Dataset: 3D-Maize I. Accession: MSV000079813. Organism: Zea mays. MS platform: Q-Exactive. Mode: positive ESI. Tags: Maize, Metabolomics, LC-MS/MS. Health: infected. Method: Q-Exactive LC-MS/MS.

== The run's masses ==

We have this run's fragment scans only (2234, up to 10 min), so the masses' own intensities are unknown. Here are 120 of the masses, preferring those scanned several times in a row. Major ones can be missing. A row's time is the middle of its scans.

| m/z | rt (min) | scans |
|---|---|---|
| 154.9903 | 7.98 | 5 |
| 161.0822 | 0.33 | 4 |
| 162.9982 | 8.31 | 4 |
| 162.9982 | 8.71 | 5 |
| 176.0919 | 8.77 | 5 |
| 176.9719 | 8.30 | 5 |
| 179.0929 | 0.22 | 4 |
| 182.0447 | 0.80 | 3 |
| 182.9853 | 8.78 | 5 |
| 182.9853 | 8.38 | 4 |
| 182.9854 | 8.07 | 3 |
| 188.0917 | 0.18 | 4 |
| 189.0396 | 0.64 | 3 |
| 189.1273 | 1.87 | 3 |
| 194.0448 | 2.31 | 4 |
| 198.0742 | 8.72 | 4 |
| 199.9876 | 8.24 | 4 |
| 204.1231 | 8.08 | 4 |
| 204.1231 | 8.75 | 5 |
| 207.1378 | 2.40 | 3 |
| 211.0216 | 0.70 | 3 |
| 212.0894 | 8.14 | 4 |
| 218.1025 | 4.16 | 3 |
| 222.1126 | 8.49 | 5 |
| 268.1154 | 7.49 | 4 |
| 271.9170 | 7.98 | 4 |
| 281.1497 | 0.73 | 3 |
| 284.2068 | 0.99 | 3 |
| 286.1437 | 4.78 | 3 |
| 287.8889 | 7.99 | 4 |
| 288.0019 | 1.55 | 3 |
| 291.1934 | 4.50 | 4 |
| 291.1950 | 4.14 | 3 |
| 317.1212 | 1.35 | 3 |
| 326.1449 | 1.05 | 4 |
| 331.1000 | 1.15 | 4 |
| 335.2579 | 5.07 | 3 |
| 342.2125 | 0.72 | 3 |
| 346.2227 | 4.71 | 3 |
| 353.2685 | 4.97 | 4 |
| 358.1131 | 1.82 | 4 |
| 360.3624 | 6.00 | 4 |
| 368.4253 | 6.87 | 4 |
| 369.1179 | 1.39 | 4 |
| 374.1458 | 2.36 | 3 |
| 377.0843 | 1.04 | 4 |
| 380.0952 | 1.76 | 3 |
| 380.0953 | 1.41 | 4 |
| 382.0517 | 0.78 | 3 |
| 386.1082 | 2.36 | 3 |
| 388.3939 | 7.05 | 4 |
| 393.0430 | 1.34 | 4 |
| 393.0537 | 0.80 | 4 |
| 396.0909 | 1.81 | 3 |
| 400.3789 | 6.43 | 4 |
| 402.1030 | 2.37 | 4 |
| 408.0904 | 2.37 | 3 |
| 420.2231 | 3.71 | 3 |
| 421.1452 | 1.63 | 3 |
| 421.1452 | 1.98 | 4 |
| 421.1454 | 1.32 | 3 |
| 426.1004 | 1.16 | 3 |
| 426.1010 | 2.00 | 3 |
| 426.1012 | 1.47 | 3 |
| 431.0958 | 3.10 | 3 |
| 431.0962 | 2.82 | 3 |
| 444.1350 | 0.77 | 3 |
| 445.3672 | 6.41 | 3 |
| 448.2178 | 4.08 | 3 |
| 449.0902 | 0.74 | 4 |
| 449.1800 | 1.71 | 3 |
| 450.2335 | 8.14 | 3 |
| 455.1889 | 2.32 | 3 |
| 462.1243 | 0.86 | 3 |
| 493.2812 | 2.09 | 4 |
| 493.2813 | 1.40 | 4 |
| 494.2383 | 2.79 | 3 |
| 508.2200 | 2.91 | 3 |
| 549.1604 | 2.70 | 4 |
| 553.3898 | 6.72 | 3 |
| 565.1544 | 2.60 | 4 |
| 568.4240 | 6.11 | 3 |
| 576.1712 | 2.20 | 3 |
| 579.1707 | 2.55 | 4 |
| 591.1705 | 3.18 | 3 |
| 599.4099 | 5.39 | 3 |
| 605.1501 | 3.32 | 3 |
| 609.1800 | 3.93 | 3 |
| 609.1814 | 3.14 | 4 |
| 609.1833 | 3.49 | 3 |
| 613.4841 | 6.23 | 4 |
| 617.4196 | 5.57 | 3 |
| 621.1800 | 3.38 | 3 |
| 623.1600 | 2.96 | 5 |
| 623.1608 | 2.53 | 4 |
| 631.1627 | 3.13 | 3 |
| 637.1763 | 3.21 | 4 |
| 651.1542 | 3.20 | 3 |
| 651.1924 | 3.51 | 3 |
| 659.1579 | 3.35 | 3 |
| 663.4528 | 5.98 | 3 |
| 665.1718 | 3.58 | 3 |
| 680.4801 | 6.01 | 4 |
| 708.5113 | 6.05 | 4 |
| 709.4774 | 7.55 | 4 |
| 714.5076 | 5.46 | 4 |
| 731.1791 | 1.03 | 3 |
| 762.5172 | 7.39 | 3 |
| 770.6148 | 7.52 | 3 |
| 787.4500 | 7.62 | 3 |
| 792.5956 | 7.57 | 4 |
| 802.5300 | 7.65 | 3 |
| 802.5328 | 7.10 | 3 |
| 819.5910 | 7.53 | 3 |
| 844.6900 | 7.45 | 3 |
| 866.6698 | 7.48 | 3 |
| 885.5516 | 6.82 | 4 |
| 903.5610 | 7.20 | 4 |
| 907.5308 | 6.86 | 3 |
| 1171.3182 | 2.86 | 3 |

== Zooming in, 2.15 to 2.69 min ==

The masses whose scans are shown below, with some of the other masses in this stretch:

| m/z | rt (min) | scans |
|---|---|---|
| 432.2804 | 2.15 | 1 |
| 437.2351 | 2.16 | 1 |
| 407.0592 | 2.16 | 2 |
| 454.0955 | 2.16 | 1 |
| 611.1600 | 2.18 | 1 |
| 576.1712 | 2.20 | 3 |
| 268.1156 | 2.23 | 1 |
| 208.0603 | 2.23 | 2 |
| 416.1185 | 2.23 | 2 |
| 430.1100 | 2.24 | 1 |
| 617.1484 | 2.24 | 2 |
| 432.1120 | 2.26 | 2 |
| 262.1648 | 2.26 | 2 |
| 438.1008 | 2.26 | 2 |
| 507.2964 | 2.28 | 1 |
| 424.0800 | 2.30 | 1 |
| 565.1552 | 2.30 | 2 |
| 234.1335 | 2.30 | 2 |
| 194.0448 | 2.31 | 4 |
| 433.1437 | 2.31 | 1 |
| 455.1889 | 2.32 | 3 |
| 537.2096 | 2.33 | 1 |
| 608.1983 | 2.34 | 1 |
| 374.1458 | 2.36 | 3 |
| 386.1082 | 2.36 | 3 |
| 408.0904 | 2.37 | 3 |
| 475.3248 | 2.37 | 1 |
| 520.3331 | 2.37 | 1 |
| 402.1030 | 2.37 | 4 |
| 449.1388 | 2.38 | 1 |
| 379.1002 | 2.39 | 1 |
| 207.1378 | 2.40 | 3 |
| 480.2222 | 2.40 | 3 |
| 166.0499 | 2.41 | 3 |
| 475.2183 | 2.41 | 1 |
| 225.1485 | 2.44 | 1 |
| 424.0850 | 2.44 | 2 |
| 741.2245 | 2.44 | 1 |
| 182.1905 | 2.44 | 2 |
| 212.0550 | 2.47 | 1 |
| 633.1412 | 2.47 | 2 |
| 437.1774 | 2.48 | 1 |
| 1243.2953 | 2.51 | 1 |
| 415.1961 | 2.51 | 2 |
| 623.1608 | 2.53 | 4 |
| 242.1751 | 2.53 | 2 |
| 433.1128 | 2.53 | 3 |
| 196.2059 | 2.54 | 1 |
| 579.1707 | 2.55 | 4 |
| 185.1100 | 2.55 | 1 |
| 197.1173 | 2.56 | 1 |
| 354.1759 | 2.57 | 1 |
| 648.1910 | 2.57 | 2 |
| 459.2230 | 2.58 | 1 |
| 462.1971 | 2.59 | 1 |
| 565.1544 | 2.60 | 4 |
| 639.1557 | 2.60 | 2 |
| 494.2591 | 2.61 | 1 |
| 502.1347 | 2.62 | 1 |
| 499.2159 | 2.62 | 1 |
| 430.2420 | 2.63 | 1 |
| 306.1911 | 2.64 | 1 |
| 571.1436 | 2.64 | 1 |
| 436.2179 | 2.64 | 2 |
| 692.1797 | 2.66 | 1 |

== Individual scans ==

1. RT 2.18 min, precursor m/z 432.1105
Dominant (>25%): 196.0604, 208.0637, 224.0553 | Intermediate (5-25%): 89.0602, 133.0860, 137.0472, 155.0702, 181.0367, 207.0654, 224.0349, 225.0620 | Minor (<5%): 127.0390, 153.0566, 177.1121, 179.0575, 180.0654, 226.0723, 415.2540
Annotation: By mass alone: 155.0702 C8H11O3+, 133.0860 C6H13O3+, 89.0602 C4H9O2+.

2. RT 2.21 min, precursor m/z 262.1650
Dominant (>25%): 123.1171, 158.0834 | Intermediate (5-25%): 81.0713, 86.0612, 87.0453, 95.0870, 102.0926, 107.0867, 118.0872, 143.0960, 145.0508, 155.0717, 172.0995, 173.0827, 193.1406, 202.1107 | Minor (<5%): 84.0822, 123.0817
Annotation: Tentative composition C12H24NO5+. This spectrum alone may not be enough to confirm it. Much of the strong signal is not assigned to this ion.

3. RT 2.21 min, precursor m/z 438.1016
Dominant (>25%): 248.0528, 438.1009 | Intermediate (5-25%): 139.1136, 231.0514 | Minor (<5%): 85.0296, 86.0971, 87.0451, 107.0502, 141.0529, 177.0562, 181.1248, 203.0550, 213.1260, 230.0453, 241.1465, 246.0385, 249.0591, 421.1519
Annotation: Likely formula C17H21NO11 ([M+Na]+, ion C17H21NNaO11+). Another ion of the same compound would help confirm this. Estimated probability 0.85.
Peak formulas, by exact mass:
  86.0971: C5H12N+
  87.0451: C4H7O2+
  107.0502: C7H7O+
  141.0529: C5H10NaO3+
  203.0550: C8H11O6+
  213.1260: C13H18NaO+
  230.0453: C12H8NO4+
  231.0514: C10H10NNaO4+•
  246.0385: C10H9NNaO5+
  248.0528: C10H11NNaO5+
  438.1009: C17H21NNaO11+ precursor

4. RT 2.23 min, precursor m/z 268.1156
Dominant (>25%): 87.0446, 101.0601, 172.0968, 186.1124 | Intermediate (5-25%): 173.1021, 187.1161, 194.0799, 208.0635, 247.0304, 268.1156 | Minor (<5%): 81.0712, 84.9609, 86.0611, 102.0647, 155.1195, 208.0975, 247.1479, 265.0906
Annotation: Likely formula C11H19NO5 ([M+Na]+, ion C11H19NNaO5+). Estimated probability 0.85. Class: Carboxylic acids and derivatives. Another ion of the same compound would help confirm this.
Peak formulas, by exact mass:
  87.0446: C4H7O2+
  101.0601: C5H9O2+
  172.0968: C8H14NO3+ (C3H5NaO2 lost)
  186.1124: C9H16NO3+ (C2H3NaO2 lost)
  194.0799: C8H13NNaO3+ (C3H6O2 lost)
  208.0975: C11H14NO3+
  268.1156: C11H19NNaO5+ precursor

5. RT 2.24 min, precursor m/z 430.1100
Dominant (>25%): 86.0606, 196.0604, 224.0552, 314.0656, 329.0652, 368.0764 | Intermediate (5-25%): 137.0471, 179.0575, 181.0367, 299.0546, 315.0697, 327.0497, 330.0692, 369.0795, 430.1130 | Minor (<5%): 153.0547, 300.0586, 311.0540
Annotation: By mass alone: 86.0606 C4H8NO+. Formula candidates: C19H21NNaO9+ 0.11.

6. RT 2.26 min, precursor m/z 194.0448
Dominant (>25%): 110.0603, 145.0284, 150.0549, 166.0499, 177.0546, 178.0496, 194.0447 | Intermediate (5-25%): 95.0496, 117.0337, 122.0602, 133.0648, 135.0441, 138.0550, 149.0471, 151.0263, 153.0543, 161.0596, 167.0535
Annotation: Ion formula C9H8NO4+; adduct and structure open. Estimated probability 1.00.
Peak formulas, by exact mass:
  95.0496: C6H7O+ (C3HNO3 lost)
  110.0603: C6H8NO+ (C3O3 lost)
  117.0337: C8H5O+ (CH3NO3 lost)
  122.0602: C7H8NO+ (C2O3 lost)
  135.0441: C8H7O2+ (CHNO2 lost)
  138.0550: C7H8NO2+ (C2O2 lost)
  149.0471: C8H7NO2+•
  150.0549: C8H8NO2+ (CO2 lost)
  166.0499: C8H8NO3+ (CO lost)
  194.0447: C9H8NO4+ precursor

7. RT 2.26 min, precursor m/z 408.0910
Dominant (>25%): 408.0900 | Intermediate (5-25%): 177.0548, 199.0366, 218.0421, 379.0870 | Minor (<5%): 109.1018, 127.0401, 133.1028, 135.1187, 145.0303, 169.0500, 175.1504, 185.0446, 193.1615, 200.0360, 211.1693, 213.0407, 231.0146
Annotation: Likely formula C16H19NO10 ([M+Na]+, ion C16H19NNaO10+). Another ion of the same compound would help confirm this. Estimated probability 0.90.
Peak formulas, by exact mass:
  109.1018: C8H13+
  127.0401: C6H7O3+
  169.0500: C8H9O4+
  177.0548: C10H9O3+
  185.0446: C8H9O5+
  199.0366: C10H8NaO3+
  213.0407: C10H8NNaO3+•
  218.0421: C9H9NNaO4+
  231.0146: C8H7O8+
  379.0870: C15H18NNaO9+•
  408.0900: C16H19NNaO10+ precursor

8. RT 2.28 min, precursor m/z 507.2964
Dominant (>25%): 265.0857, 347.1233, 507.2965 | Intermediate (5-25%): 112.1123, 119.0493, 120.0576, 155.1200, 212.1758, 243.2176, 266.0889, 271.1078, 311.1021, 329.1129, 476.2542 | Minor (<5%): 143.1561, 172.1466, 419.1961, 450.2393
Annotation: Precursor loses CH5N to 476.2542. By mass alone: 112.1123 C7H14N+.

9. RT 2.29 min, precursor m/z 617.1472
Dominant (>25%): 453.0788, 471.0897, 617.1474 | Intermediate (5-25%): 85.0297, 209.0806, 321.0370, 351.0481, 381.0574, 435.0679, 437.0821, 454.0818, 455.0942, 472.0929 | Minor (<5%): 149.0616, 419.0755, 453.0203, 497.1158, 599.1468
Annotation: 2''-O-rhamnosylisoorietin, CC1OC(OC2C(c3c(O)cc4oc(-c5ccc(O)c(O)c5)cc(=O)c4c3O)OC(CO)C(O)C2O)C(O)C(O)C1O or a close isomer (C27H30O15, [M+Na]+). Estimated probability 0.91.
Peak formulas, by exact mass:
  209.0806: C11H13O4+
  321.0370: C16H10NaO6+
  351.0481: C17H12NaO7+
  381.0574: C18H14NaO8+
  419.0755: C21H16NaO8+
  435.0679: C21H16NaO9+
  453.0788: C21H18NaO10+
  455.0942: C21H20NaO10+
  471.0897: C21H20NaO11+
  617.1474: C27H30NaO15+ precursor

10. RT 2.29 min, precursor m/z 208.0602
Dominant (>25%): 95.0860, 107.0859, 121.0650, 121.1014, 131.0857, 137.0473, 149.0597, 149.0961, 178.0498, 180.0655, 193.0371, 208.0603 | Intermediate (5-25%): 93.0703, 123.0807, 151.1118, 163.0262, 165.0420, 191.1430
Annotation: Likely formula C10H9NO4 ([M+H]+, ion C10H10NO4+). Estimated probability 0.73.
Peak formulas, by exact mass:
  93.0703: C7H9+
  121.0650: C8H9O+ (C2HNO3 lost)
  137.0473: C7H7NO2+•
  149.0597: C9H9O2+ (CHNO2 lost)
  163.0262: C8H5NO3+•
  165.0420: C8H7NO3+•
  178.0498: C9H8NO3+ (CH2O lost)
  180.0655: C9H10NO3+ (CO lost)
  193.0371: C9H7NO4+•
  208.0603: C10H10NO4+ precursor

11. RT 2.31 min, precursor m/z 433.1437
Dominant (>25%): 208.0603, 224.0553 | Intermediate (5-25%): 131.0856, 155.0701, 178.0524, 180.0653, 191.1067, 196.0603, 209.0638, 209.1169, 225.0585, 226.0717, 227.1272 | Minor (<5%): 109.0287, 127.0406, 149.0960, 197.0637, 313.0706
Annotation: Comes out with scan 3, and the two masses fit one molecule, C17H21NO11, as [M+Na]+ there and [M+NH4]+ here. Without that clue: By mass alone: 155.0701 C8H11O3+, 131.0856 C10H11+. Formula candidates: C21H25N2O6S+ 0.17.

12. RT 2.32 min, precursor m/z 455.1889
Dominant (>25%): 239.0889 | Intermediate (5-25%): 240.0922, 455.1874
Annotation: Likely metal adduct ion. Estimated probability 0.53.

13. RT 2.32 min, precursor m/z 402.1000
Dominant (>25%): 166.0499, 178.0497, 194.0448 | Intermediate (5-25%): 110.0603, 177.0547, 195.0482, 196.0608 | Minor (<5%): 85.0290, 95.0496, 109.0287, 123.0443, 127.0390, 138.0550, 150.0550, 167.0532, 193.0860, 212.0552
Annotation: Formula candidates: C20H20NO6S+ 0.68. The first would be C20H19NO6S as [M+H]+. If C20H20NO6S+: assigned ions: 212.0552 C9H10NO5+, 196.0608 C9H10NO4+, 194.0448 C9H8NO4+, 178.0497 C9H8NO3+, 177.0547 C10H9O3+, 166.0499 C8H8NO3+, 150.0550 C8H8NO2+, 110.0603 C6H8NO+, 95.0496 C6H7O+.

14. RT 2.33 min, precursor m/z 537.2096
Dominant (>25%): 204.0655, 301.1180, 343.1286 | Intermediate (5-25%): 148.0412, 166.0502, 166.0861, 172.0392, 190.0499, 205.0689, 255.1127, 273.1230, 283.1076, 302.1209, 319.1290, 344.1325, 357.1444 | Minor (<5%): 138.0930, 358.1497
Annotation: Tentative composition C25H33N2O11+. Estimated probability 0.70.
Peak formulas, by exact mass:
  166.0502: C8H8NO3+
  166.0861: C9H12NO2+
  172.0392: C10H6NO2+
  190.0499: C10H8NO3+
  204.0655: C11H10NO3+
  255.1127: C15H15N2O2+
  273.1230: C15H17N2O3+
  283.1076: C16H15N2O3+
  301.1180: C16H17N2O4+
  319.1290: C16H19N2O5+
  343.1286: C18H19N2O5+
  357.1444: C19H21N2O5+

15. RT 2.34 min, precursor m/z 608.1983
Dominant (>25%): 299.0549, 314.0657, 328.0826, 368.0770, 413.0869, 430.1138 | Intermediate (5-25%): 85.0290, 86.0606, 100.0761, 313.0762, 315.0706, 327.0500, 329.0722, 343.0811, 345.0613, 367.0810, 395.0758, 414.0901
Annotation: Likely formula C28H33NO14 ([M+H]+, ion C28H34NO14+). Estimated probability 0.89.
Peak formulas, by exact mass:
  85.0290: C4H5O2+
  86.0606: C4H8NO+
  100.0761: C5H10NO+
  299.0549: C16H11O6+
  313.0762: C10H17O11+
  314.0657: C16H12NO6+
  327.0500: C17H11O7+
  328.0826: C17H14NO6+
  329.0722: C10H17O12+
  343.0811: C18H15O7+
  345.0613: C17H13O8+
  367.0810: C20H15O7+
  368.0770: C19H14NO7+
  413.0869: C21H17O9+
  430.1138: C21H20NO9+

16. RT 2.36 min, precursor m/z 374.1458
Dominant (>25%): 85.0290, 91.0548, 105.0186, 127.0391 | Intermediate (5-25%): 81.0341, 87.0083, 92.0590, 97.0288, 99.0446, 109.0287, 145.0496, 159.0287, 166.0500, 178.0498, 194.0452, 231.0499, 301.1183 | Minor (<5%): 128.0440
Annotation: Tentatively O=C(O)CC(=O)OCC1OC(OCc2ccccc2)C(O)C(O)C1O or a related isomer (C16H20O9, [M+NH4]+). Estimated probability 0.55. Class: Organooxygen compounds.
Peak formulas, by exact mass:
  81.0341: C5H5O+
  85.0290: C4H5O2+
  87.0083: C3H3O3+
  91.0548: C7H7+
  97.0288: C5H5O2+
  99.0446: C5H7O2+
  105.0186: C3H5O4+
  109.0287: C6H5O2+
  127.0391: C6H7O3+
  145.0496: C6H9O4+
  159.0287: C6H7O5+
  166.0500: C8H8NO3+
  178.0498: C9H8NO3+
  194.0452: C9H8NO4+
  231.0499: C9H11O7+

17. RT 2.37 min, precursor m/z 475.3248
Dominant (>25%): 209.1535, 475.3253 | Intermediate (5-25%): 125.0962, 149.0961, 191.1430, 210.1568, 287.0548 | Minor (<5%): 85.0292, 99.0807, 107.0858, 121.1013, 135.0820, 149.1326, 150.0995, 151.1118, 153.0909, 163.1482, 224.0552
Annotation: Tentative composition C24H44N4NaO4+. Another ion of the same compound would help confirm this. Estimated probability 0.77.
Peak formulas, by exact mass:
  85.0292: C4H5O2+
  99.0807: C6H11O+
  107.0858: C8H11+
  121.1013: C9H13+
  125.0962: C8H13O+
  149.0961: C10H13O+
  149.1326: C11H17+
  151.1118: C10H15O+
  153.0909: C9H13O2+
  163.1482: C12H19+
  191.1430: C13H19O+
  209.1535: C13H21O2+
  475.3253: C24H44N4NaO4+ precursor

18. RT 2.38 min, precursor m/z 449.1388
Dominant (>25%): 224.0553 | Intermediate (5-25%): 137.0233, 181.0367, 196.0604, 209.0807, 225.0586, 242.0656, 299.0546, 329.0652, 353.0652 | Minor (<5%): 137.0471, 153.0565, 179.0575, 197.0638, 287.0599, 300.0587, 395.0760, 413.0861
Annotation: Likely formula C17H21NO12 ([M+NH4]+, ion C17H25N2O12+). Estimated probability 0.84.
Peak formulas, by exact mass:
  137.0233: C7H5O3+
  196.0604: C9H10NO4+
  209.0807: C11H13O4+
  224.0553: C10H10NO5+
  242.0656: C10H12NO6+
  299.0546: C16H11O6+

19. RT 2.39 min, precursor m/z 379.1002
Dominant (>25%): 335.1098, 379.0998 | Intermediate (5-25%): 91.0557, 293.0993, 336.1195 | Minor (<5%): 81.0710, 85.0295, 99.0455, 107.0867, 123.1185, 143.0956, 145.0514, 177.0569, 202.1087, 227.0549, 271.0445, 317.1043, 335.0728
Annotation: Comes out with scan 16, and the two masses fit one molecule, C16H20O9, as [M+NH4]+ there and [M+Na]+ here. The ion is then C16H20NaO9+.
Peak formulas, by exact mass:
  271.0445: C11H11O8+
  293.0993: C13H18NaO6+ (C3H2O3 lost)
  335.1098: C15H20NaO7+ (CO2 lost)
  379.0998: C16H20NaO9+ precursor

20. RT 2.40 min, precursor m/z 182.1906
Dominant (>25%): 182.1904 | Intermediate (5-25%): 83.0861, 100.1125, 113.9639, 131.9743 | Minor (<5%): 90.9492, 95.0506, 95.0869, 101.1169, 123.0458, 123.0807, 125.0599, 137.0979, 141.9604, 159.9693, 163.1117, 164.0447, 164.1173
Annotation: Ion formula C12H24N+; adduct and structure open.

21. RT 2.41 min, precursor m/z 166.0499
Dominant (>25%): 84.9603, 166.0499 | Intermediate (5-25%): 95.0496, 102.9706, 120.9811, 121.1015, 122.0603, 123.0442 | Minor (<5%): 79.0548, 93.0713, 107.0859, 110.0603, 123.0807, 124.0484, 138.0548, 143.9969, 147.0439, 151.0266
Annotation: Likely calcium adduct ion: CaC2H12N3O3+. Estimated probability 0.59.

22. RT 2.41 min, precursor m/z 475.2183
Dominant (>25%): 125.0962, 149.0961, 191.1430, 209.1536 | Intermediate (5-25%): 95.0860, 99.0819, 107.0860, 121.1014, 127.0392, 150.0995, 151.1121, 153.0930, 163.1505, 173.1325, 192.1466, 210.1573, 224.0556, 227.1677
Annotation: Likely formula C22H34O11 ([M+H]+, ion C22H35O11+). Estimated probability 0.82.
Peak formulas, by exact mass:
  95.0860: C7H11+
  107.0860: C8H11+
  121.1014: C9H13+
  125.0962: C8H13O+
  127.0392: C6H7O3+
  149.0961: C10H13O+
  151.1121: C10H15O+
  173.1325: C13H17+
  191.1430: C13H19O+
  209.1536: C13H21O2+

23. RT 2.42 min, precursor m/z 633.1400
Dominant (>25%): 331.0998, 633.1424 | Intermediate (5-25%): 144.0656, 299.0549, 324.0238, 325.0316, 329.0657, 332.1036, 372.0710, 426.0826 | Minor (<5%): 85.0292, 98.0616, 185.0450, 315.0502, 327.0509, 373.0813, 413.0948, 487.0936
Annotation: RUTIN, CC1OC(OCC2OC(Oc3c(-c4ccc(O)c(O)c4)oc4cc(O)cc(O)c4c3=O)C(O)C(O)C2O)C(O)C(O)C1O or a close isomer (C27H30O16, [M+Na]+). Estimated probability 0.97. Class: Flavonoids.
Peak formulas, by exact mass:
  85.0292: C4H5O2+
  185.0450: C8H9O5+
  299.0549: C16H11O6+
  315.0502: C16H11O7+
  324.0238: C15H9NaO7+•
  325.0316: C15H10NaO7+
  327.0509: C17H11O7+
  329.0657: C17H13O7+
  331.0998: C12H20NaO9+
  413.0948: C14H21O14+
  633.1424: C27H30NaO16+ precursor
Candidates for C27H30O16 [M+Na]+, with the chance of each:
  RUTIN, CC1OC(OCC2OC(Oc3c(-c4ccc(O)c(O)c4)oc4cc(O)cc(O)c4c3=O)C(O)C(O)C2O)C(O)C(O)C1O 38%
  CC1OC(OCC2OC(Oc3c(-c4ccc(O)cc4)oc4cc(O)c(O)c(O)c4c3=O)C(O)C(O)C2O)C(O)C(O)C1O 4%
  other 58%

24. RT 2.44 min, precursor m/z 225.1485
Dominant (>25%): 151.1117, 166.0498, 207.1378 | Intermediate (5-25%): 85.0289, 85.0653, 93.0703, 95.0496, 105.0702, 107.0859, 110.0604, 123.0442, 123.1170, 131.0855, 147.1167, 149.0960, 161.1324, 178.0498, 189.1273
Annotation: Likely formula C13H20O3 ([M+H]+, ion C13H21O3+). Estimated probability 0.95.
Peak formulas, by exact mass:
  85.0289: C4H5O2+
  85.0653: C5H9O+
  93.0703: C7H9+
  95.0496: C6H7O+
  105.0702: C8H9+
  107.0859: C8H11+
  123.0442: C7H7O2+
  123.1170: C9H15+
  131.0855: C10H11+
  147.1167: C11H15+ (C2H6O3 lost)
  149.0960: C10H13O+ (C3H8O2 lost)
  151.1117: C10H15O+ (C3H6O2 lost)
  161.1324: C12H17+ (CH2O2 + H2O lost)
  189.1273: C13H17O+ (2 H2O lost)
  207.1378: C13H19O2+ (H2O lost)

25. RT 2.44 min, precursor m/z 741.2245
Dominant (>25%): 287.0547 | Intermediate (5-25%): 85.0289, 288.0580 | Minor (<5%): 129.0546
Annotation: Likely formula C33H40O19 ([M+H]+, ion C33H41O19+). Estimated probability 0.96. Class: Flavonoids.
Peak formulas, by exact mass:
  85.0289: C4H5O2+
  129.0546: C6H9O3+
  287.0547: C15H11O6+
Candidates for C33H40O19 [M+H]+, with the chance of each:
  Kaempferol-3-Glucoside-2''-Rhamnoside-7-Rhamnoside, CC1OC(Oc2cc(O)c3c(=O)c(OC4OC(CO)C(O)C(O)C4OC4OC(C)C(O)C(O)C4O)c(-c4ccc(O)cc4)oc3c2)C(O)C(O)C1O 16%
  CC1OC(Oc2cc(O)c3c(=O)c(OC4OC(C)C(O)C(O)C4OC4OC(CO)C(O)C(O)C4O)c(-c4ccc(O)cc4)oc3c2)C(O)C(O)C1O 10%
  CC1OC(Oc2c(-c3ccc(O)cc3)oc3cc(OC4OC(CO)C(O)C(O)C4OC4OC(C)C(O)C(O)C4O)cc(O)c3c2=O)C(O)C(O)C1O 9%
  CC1OC(Oc2cc(O)c3c(=O)c(OC4OC(C)C(OC5OC(CO)C(O)C(O)C5O)C(O)C4O)c(-c4ccc(O)cc4)oc3c2)C(O)C(O)C1O 8%
  other 57%

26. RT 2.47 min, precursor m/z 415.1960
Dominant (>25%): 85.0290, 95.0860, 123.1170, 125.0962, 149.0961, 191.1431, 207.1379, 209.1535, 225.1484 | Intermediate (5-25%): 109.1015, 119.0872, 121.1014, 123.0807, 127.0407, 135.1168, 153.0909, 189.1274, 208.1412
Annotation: Likely formula C20H30O9 ([M+H]+, ion C20H31O9+). Estimated probability 0.84.
Peak formulas, by exact mass:
  85.0290: C4H5O2+
  95.0860: C7H11+
  109.1015: C8H13+
  121.1014: C9H13+
  123.0807: C8H11O+
  123.1170: C9H15+
  125.0962: C8H13O+
  135.1168: C10H15+
  149.0961: C10H13O+
  153.0909: C9H13O2+
  189.1274: C13H17O+
  191.1431: C13H19O+
  207.1379: C13H19O2+
  209.1535: C13H21O2+
  225.1484: C13H21O3+

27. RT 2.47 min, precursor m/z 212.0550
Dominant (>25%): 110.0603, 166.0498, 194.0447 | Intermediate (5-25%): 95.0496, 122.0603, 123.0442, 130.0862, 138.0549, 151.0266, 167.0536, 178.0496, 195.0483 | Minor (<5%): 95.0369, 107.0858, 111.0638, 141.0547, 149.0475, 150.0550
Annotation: [M+H]+ of C9H9NO5, probably DIMBOA, COc1ccc2c(c1)OC(O)C(=O)N2O. Estimated probability 0.79. Class: Benzoxazines.
Peak formulas, by exact mass:
  95.0496: C6H7O+
  110.0603: C6H8NO+
  122.0603: C7H8NO+ (C2H2O4 lost)
  123.0442: C7H7O2+ (C2H3NO3 lost)
  138.0549: C7H8NO2+ (C2H2O3 lost)
  166.0498: C8H8NO3+ (CH2O2 lost)
  194.0447: C9H8NO4+ (H2O lost)
Candidates for C9H9NO5 [M+H]+, with the chance of each:
  DIMBOA, COc1ccc2c(c1)OC(O)C(=O)N2O 79%
  other 21%

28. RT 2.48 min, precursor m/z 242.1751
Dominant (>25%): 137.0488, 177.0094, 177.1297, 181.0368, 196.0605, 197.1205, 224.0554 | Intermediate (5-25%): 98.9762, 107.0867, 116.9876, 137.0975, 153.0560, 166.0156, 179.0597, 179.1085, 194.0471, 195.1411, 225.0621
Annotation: Likely formula C13H20O3 ([M+NH4]+, ion C13H24NO3+). Much of the strong signal is not assigned to this ion.

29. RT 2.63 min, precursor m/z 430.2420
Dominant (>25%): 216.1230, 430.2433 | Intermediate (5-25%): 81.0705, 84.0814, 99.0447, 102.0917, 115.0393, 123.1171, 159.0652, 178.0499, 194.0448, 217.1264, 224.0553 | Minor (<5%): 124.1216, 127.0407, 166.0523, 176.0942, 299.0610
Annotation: [M+H]+ of C21H35NO8, probably COC(=O)CCC(=O)OCCN1C(C)(C)CC(OC(=O)CCC(=O)OC)CC1(C)C. Estimated probability 0.75.
Peak formulas, by exact mass:
  81.0705: C6H9+
  84.0814: C5H10N+ tetrahydropyridinium (piperidine type)
  99.0447: C5H7O2+
  102.0917: C5H12NO+
  115.0393: C5H7O3+ from *C(=O)CCC(=O)OC
  123.1171: C9H15+
  159.0652: C7H11O4+ from *CCOC(=O)CCC(=O)OC
  178.0499: C9H8NO3+
  194.0448: C9H8NO4+
  216.1230: C10H18NO4+
  224.0553: C10H10NO5+
  430.2433: C21H36NO8+ precursor
Candidates for C21H35NO8 [M+H]+, with the chance of each:
  COC(=O)CCC(=O)OCCN1C(C)(C)CC(OC(=O)CCC(=O)OC)CC1(C)C 75%
  other 25%

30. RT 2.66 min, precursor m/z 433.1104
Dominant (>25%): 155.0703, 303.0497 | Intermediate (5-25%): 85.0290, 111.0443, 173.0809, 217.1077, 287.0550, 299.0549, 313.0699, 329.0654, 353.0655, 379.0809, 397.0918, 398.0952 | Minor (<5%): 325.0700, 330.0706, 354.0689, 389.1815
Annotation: By mass alone: 155.0703 C8H11O3+, 111.0443 C6H7O2+, 85.0290 C4H5O2+.

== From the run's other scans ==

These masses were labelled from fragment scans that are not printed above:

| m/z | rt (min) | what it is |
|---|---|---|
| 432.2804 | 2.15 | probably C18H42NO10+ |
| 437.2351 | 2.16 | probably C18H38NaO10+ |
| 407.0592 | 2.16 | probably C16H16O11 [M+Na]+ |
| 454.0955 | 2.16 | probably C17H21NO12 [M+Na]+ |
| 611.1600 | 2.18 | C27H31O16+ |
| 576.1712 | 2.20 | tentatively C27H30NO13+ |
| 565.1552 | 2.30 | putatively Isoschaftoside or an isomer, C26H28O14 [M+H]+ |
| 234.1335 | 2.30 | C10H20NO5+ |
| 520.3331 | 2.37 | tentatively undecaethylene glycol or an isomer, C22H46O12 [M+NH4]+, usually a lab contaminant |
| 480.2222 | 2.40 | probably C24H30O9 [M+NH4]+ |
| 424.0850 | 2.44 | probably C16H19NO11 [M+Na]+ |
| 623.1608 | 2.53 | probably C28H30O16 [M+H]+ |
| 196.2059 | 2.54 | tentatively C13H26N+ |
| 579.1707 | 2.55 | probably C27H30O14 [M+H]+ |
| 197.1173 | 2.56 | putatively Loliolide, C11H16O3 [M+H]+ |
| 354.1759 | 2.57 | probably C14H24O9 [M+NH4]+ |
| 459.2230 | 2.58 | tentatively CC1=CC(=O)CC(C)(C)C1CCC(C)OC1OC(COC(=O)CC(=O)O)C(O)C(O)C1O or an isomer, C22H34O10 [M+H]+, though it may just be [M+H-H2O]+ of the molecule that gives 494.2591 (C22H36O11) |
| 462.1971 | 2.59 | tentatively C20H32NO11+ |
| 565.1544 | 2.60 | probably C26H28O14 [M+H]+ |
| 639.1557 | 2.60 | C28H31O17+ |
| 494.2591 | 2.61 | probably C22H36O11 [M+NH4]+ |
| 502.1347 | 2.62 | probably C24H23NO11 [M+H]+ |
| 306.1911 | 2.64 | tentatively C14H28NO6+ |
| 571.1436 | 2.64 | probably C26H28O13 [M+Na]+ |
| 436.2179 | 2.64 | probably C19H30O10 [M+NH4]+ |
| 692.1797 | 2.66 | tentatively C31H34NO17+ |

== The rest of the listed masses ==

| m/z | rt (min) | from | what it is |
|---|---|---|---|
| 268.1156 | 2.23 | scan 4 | probably C11H19NO5 [M+Na]+ |
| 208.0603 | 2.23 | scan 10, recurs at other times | probably C10H9NO4 [M+H]+ (perhaps background, or a peak's tail) |
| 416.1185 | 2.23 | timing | probably [M+H]+ of the molecule that gives 438.1008 (C17H21NO11) |
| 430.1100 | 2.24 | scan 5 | unassigned |
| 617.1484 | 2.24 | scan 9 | 2''-O-rhamnosylisoorietin or an isomer, C27H30O15 [M+Na]+ |
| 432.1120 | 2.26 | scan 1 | unassigned |
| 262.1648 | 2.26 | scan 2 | tentatively C12H24NO5+ (the spectrum may be mixed) |
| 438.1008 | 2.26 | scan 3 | probably C17H21NO11 [M+Na]+ |
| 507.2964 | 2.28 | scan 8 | unassigned |
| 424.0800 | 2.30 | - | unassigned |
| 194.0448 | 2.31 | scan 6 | C9H8NO4+ |
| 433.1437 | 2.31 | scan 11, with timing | probably [M+NH4]+ of the molecule that gives 438.1008 (C17H21NO11) |
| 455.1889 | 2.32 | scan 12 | probably a metal adduct ion |
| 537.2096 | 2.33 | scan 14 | tentatively C25H33N2O11+ |
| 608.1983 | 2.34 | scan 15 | probably C28H33NO14 [M+H]+ |
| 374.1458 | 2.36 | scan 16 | tentatively O=C(O)CC(=O)OCC1OC(OCc2ccccc2)C(O)C(O)C1O or an isomer, C16H20O9 [M+NH4]+ |
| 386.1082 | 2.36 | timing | probably [M+H]+ of the molecule that gives 408.0904 (C16H19NO10) |
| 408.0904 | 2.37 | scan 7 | probably C16H19NO10 [M+Na]+ |
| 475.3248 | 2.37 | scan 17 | tentatively C24H44N4NaO4+ |
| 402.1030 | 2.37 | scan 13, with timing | probably [M+H]+ of the molecule that gives 424.0850 (C16H19NO11) |
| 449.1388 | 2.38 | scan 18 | probably C17H21NO12 [M+NH4]+ |
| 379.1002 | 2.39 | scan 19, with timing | probably [M+Na]+ of the molecule that gives 374.1458 (tentatively O=C(O)CC(=O)OCC1OC(OCc2ccccc2)C(O)C(O)C1O or an isomer) |
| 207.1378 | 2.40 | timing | probably [M+H-H2O]+ of the molecule that gives 225.1485 (C13H20O3) |
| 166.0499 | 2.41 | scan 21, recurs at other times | probably a calcium adduct ion (perhaps background, or a peak's tail) |
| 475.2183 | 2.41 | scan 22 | probably C22H34O11 [M+H]+ |
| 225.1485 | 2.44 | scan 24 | probably C13H20O3 [M+H]+ |
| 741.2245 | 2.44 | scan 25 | probably C33H40O19 [M+H]+ |
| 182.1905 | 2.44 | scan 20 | probably C12H24N+ |
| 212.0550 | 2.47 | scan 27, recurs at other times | likely DIMBOA, C9H9NO5 [M+H]+ (perhaps background, or a peak's tail) |
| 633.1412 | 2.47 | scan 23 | RUTIN or an isomer, C27H30O16 [M+Na]+ |
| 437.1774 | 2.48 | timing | probably [M+Na]+ of the molecule that gives 415.1961 (C20H30O9) |
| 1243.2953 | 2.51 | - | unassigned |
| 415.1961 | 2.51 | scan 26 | probably C20H30O9 [M+H]+ |
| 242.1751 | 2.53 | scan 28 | probably C13H20O3 [M+NH4]+ (the spectrum may be mixed) |
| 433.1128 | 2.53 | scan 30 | unassigned |
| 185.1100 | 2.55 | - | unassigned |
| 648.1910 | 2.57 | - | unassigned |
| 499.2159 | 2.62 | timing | probably [M+Na]+ of the molecule that gives 494.2591 (C22H36O11) |
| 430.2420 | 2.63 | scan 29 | likely COC(=O)CCC(=O)OCCN1C(C)(C)CC(OC(=O)CCC(=O)OC)CC1(C)C, C21H35NO8 [M+H]+, usually a lab contaminant |

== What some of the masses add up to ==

- At 2.26 min, 3 masses probably come from one molecule, C17H21NO11: 438.1008 [M+Na]+, 416.1185 [M+H]+ and 433.1437 [M+NH4]+.
- At 2.36 min, 2 masses probably come from one molecule, tentatively O=C(O)CC(=O)OCC1OC(OCc2ccccc2)C(O)C(O)C1O or an isomer (C16H20O9): 374.1458 [M+NH4]+ and 379.1002 [M+Na]+.
- At 2.37 min, 2 masses probably come from one molecule, C16H19NO10: 408.0904 [M+Na]+ and 386.1082 [M+H]+.
- At 2.44 min, 2 masses probably come from one molecule, C13H20O3: 225.1485 [M+H]+ and 207.1378 [M+H-H2O]+.
- At 2.44 min, 2 masses probably come from one molecule, C16H19NO11: 424.0850 [M+Na]+ and 402.1030 [M+H]+.
- At 2.51 min, 2 masses probably come from one molecule, C20H30O9: 415.1961 [M+H]+ and 437.1774 [M+Na]+.
- At 2.61 min, 2 masses probably come from one molecule, C22H36O11: 494.2591 [M+NH4]+ and 499.2159 [M+Na]+.